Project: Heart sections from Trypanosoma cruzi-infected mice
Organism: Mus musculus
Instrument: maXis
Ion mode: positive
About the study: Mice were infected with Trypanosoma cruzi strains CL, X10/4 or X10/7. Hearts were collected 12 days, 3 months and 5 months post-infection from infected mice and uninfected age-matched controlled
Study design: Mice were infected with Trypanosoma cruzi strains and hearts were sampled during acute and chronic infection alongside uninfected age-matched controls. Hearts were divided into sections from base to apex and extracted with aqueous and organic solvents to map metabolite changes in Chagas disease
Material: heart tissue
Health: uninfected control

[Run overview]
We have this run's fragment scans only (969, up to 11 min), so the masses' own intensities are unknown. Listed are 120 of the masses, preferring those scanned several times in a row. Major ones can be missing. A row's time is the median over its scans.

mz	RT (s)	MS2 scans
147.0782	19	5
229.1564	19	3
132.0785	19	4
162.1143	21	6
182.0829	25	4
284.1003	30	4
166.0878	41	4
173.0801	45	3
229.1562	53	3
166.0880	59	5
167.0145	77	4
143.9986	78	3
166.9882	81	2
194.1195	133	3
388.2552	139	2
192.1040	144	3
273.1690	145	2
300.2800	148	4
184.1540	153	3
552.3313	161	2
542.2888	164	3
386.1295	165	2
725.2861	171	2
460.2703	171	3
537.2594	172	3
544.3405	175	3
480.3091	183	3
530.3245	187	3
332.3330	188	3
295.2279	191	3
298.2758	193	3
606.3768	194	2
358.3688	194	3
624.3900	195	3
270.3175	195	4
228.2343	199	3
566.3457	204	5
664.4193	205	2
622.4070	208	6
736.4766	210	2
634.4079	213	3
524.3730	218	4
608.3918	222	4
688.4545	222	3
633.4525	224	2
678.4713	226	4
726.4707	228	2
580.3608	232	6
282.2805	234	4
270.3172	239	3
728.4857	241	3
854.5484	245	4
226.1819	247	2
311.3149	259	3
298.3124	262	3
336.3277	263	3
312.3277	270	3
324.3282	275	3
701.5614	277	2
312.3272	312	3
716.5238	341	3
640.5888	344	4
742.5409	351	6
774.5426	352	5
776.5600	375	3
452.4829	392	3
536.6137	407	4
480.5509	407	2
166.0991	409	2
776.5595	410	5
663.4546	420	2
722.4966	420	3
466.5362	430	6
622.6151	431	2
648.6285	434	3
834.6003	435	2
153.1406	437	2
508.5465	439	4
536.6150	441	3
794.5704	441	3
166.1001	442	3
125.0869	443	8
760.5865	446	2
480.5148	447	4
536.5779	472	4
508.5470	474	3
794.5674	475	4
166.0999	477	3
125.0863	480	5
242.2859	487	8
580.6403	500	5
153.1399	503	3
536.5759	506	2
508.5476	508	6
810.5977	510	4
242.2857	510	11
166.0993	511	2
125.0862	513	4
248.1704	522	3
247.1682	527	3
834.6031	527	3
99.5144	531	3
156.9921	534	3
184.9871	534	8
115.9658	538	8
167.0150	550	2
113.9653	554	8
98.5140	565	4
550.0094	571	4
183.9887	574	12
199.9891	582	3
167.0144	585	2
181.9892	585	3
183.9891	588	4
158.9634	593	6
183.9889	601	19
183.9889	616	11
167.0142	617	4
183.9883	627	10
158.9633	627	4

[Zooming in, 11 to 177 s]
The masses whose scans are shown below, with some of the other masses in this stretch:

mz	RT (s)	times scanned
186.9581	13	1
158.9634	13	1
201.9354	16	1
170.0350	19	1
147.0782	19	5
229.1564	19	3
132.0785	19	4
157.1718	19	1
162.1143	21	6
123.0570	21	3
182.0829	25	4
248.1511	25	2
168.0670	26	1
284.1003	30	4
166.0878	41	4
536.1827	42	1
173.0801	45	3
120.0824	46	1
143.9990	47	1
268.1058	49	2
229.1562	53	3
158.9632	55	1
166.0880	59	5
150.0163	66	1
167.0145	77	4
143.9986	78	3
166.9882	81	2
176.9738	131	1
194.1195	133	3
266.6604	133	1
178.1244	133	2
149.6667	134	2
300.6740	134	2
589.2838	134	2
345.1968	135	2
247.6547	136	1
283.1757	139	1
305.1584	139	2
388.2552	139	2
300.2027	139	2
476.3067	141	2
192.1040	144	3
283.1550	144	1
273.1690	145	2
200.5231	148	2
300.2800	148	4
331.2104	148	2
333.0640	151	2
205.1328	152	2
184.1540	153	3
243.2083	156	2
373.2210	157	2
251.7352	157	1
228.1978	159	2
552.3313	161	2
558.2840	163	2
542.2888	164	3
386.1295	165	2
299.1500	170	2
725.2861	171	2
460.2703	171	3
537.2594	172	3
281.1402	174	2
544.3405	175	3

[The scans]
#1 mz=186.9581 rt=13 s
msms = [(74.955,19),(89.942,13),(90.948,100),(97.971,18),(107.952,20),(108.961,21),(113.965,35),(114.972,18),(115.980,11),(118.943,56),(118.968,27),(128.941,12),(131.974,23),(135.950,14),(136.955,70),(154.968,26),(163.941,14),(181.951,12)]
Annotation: Reads as inorganic or metal-containing ion.

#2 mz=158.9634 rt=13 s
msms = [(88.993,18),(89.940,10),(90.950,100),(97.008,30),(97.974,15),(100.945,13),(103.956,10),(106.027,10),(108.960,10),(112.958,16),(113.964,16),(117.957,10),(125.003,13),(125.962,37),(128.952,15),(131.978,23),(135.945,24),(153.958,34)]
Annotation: Reads as salt cluster ion.

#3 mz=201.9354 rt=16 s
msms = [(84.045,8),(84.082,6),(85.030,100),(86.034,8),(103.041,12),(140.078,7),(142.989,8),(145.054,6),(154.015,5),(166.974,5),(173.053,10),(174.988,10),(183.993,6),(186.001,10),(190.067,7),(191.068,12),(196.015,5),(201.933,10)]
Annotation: No formula scored well. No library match.

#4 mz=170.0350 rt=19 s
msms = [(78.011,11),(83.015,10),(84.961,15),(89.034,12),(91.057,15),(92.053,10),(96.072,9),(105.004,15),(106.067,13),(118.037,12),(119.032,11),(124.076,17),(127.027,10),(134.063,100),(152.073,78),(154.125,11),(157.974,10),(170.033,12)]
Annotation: No formula scored well. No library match.

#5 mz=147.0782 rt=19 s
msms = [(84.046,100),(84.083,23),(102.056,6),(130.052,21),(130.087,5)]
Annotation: Likely Glutamine, NC(=O)CCC(N)C(=O)O (C5H10N2O3, [M+H]+). Likely class: Carboxylic acids and derivatives.
Assigned peaks: 130.052 C5H8NO3+ (loss of NH3) | 102.056 C4H8NO2+ (loss of CH3NO) | 84.046 C4H6NO+ (loss of CH5NO2)
Chance of each structure for C5H10N2O3 [M+H]+: Glutamine, NC(=O)CCC(N)C(=O)O 89% | not listed 11%

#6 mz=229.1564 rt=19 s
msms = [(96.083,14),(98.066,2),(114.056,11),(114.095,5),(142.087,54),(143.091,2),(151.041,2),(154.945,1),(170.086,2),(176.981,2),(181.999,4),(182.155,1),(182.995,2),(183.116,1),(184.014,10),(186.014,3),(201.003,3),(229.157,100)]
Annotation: [M]+ of C11H21N2O3; best candidate, uncertain: Tmap, CC(C(=O)N1CCCC1C(=O)[O-])[N+](C)(C)C. This scan alone may not settle the call.
Assigned peaks: 229.157 C11H21N2O3+ (precursor) | 142.087 C7H12NO2+ (loss of C4H9NO) | 114.056 C5H8NO2+ (loss of C6H13NO) | 96.083 C6H10N+ (loss of C5H11NO3)
Chance of each structure for C11H20N2O3 [M]+: Tmap, CC(C(=O)N1CCCC1C(=O)[O-])[N+](C)(C)C 63% | not listed 37%

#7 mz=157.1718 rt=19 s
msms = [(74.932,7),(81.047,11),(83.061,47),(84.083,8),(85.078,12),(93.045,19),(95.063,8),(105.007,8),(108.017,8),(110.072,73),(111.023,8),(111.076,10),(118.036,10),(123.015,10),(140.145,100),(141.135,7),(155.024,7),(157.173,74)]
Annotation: Losses from the precursor: NH3 to 140.145. Fragments with one fitting formula: 140.145 C9H18N+, 85.078 C4H9N2+. No formula scored well. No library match.

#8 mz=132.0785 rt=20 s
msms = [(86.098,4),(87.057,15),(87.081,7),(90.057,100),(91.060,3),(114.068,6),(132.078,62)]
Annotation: Losses from the precursor: CH3NO to 87.057. Fragments with one fitting formula: 90.057 C3H8NO2+, 87.057 C3H7N2O+. No formula scored well. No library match.

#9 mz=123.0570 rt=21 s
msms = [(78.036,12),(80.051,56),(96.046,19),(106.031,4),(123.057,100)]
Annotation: Losses from the precursor: HNCO to 80.051, CH3NO to 78.036. Fragments with one fitting formula: 80.051 C5H6N+, 78.036 C5H4N+. No formula scored well. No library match.

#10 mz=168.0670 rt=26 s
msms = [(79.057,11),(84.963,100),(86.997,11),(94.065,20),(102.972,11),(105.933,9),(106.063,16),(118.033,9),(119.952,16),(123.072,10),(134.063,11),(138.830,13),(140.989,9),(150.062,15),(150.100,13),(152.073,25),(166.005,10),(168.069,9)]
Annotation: The ion is C8H10NO3+. This scan alone may not settle the call. Some main peaks are unassigned, so the spectrum may be mixed.

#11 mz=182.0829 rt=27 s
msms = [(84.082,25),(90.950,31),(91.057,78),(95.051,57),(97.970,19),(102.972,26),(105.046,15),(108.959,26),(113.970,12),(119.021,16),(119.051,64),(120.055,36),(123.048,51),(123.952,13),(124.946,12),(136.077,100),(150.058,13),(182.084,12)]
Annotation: Ion C9H12NO3+, likely [M+H]+ of C9H11NO3; structure open. Some main peaks are unassigned, so the spectrum may be mixed.

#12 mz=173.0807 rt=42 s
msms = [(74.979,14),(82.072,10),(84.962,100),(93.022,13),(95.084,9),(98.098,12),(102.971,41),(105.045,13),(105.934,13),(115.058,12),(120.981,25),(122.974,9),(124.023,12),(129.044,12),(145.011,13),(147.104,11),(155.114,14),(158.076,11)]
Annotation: Tentative composition C8H13O4+. This scan alone may not settle the call. Some main peaks are unassigned, so the spectrum may be mixed.

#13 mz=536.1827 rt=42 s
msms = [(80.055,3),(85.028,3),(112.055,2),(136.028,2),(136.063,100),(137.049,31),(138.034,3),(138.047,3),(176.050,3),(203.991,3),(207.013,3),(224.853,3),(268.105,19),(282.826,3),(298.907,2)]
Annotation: Ranked ion formulas (unconfirmed): C22H36NO10P2+ 0.11. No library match.

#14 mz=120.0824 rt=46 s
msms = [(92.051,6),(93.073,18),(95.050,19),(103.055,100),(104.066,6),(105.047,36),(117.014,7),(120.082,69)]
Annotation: Losses from the precursor: HCN to 93.073. Fragments with one fitting formula: 103.055 C8H7+, 92.051 C6H6N+. No formula scored well. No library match.

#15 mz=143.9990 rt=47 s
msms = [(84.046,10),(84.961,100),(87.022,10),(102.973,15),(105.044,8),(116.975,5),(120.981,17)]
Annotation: Reads as inorganic or metal-containing ion.

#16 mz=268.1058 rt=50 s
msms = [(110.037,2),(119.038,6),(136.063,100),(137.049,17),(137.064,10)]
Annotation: Likely Adenosine, Nc1ncnc2c1ncn2C1OC(CO)C(O)C1O (C10H13N5O4, [M+H]+). Likely class: Purine nucleosides.
Assigned peaks: 136.063 C5H6N5+ protonated adenine
Chance of each structure for C10H13N5O4 [M+H]+: Adenosine, Nc1ncnc2c1ncn2C1OC(CO)C(O)C1O 84% | not listed 16%

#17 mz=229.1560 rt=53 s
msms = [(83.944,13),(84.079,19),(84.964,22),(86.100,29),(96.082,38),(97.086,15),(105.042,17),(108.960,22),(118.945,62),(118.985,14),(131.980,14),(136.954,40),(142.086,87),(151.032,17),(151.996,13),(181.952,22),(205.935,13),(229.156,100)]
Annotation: The ion is C11H21N2O3+. This scan alone may not settle the call. Some main peaks are unassigned, so the spectrum may be mixed.

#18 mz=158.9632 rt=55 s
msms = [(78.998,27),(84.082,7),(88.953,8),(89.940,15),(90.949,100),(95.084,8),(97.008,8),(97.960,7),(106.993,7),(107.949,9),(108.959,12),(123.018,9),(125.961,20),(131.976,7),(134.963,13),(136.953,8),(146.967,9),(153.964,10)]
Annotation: Reads as salt cluster ion.

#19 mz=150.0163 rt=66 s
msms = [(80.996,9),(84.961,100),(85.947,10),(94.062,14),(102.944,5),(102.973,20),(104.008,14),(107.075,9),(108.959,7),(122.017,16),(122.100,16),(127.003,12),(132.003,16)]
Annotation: Reads as inorganic or metal-containing ion. This scan alone may not settle the call.

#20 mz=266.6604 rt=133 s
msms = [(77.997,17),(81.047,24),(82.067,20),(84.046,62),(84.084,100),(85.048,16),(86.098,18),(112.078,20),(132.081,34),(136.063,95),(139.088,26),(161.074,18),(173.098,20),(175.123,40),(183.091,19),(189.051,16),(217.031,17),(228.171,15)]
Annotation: No formula scored well. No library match.

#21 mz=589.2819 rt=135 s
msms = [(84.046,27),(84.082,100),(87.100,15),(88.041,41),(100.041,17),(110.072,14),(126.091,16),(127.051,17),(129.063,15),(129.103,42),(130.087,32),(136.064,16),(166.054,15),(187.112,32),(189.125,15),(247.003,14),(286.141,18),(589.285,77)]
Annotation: Ion C24H41N6O11+, likely [M+H]+ of C24H40N6O11; structure open. This scan alone may not settle the call.
Assigned peaks: 589.285 C24H41N6O11+ (precursor) | 286.141 C12H20N3O5+ | 189.125 C8H17N2O3+ | 136.064 C5H6N5+ | 130.087 C6H12NO2+ | 129.103 C6H13N2O+ | 127.051 C5H7N2O2+ | 110.072 C5H8N3+ | 100.041 C4H6NO2+ | 88.041 C3H6NO2+ | 84.082 C5H10N+ | 84.046 C4H6NO+
Chance of each structure for C24H40N6O11 [M+H]+: CC(=O)NCC(=O)NC(CC(=O)O)C(=O)NC(C(=O)NC(CCC(=O)O)C(=O)NC(CCCCN)C(=O)O)C(C)C 29% | not listed 71%

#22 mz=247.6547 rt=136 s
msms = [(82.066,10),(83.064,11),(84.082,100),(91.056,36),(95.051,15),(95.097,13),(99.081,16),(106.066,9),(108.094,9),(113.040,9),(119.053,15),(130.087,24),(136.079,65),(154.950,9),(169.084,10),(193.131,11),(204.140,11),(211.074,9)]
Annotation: No formula scored well. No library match.

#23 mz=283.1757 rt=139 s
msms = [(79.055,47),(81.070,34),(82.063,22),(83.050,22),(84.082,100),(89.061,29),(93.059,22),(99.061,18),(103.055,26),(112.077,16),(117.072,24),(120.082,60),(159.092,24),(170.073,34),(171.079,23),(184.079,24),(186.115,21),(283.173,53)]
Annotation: Fragments with one fitting formula: 120.082 C8H10N+, 89.061 C4H9O2+, 84.082 C5H10N+, 79.055 C6H7+. Often a marker: 120.082 (phenylalanine immonium), 89.061 (polyethylene glycol unit), 84.082 (lysine or pipecolate immonium); isomers are possible. No formula scored well. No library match.

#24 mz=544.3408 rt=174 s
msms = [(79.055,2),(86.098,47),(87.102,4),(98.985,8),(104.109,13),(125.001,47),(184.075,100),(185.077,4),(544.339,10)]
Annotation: Lipid: LPC 20:4 (C28H50NO7P, [M+H]+).
Assigned peaks: 544.339 C28H51NO7P+ (precursor) | 184.075 C5H15NO4P+ | 104.109 C5H14NO+ | 98.985 H4O4P+ | 86.098 C5H12N+

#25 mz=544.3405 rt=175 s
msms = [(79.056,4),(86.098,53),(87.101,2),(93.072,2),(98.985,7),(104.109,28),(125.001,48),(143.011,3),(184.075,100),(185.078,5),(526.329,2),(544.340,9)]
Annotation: Lipid: LPC 20:4 (C28H50NO7P, [M+H]+).
Assigned peaks: 544.340 C28H51NO7P+ (precursor) | 184.075 C5H15NO4P+ | 104.109 C5H14NO+ | 98.985 H4O4P+ | 86.098 C5H12N+

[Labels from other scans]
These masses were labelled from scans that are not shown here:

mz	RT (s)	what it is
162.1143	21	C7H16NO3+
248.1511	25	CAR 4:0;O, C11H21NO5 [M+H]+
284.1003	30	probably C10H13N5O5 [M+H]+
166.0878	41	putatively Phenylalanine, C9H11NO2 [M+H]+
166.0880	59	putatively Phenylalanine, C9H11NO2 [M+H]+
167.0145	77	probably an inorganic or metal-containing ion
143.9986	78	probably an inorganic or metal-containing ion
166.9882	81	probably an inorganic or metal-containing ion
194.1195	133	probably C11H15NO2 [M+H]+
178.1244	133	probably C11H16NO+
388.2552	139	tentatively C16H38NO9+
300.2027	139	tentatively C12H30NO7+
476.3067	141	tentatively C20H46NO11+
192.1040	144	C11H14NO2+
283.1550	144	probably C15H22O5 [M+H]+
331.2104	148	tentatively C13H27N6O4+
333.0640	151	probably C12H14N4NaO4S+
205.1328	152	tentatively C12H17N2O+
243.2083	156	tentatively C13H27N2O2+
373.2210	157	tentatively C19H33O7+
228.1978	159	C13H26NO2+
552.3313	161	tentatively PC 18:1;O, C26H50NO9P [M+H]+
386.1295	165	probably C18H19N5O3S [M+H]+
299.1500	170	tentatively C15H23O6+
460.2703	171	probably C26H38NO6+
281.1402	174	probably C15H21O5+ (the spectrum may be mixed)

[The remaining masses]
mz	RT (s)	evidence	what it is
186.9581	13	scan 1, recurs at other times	probably an inorganic or metal-containing ion (perhaps background, or a peak's tail)
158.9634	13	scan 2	probably a salt cluster ion
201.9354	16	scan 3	unknown
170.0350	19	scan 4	unknown
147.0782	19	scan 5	likely Glutamine, C5H10N2O3 [M+H]+
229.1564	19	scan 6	tentatively Tmap, C11H21N2O3 [M]+
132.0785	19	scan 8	unknown
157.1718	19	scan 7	unknown
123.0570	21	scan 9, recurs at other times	unknown (perhaps background, or a peak's tail)
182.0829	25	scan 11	probably C9H11NO3 [M+H]+ (the spectrum may be mixed)
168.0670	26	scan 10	probably C8H10NO3+ (the spectrum may be mixed)
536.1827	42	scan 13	unknown
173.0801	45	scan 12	tentatively C8H13O4+ (the spectrum may be mixed)
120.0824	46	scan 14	unknown
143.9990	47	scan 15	probably an inorganic or metal-containing ion
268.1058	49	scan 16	likely Adenosine, C10H13N5O4 [M+H]+
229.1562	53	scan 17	probably C11H21N2O3+ (the spectrum may be mixed)
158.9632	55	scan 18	probably a salt cluster ion
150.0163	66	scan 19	probably an inorganic or metal-containing ion
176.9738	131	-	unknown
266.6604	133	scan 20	unknown
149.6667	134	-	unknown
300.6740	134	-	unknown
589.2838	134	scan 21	probably C24H40N6O11 [M+H]+
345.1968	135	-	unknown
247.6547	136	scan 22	unknown
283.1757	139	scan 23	unknown
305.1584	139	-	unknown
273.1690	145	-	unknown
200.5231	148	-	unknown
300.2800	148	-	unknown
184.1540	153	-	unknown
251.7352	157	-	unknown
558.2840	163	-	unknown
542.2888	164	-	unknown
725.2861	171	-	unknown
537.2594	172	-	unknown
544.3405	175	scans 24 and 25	LPC 20:4, C28H50NO7P [M+H]+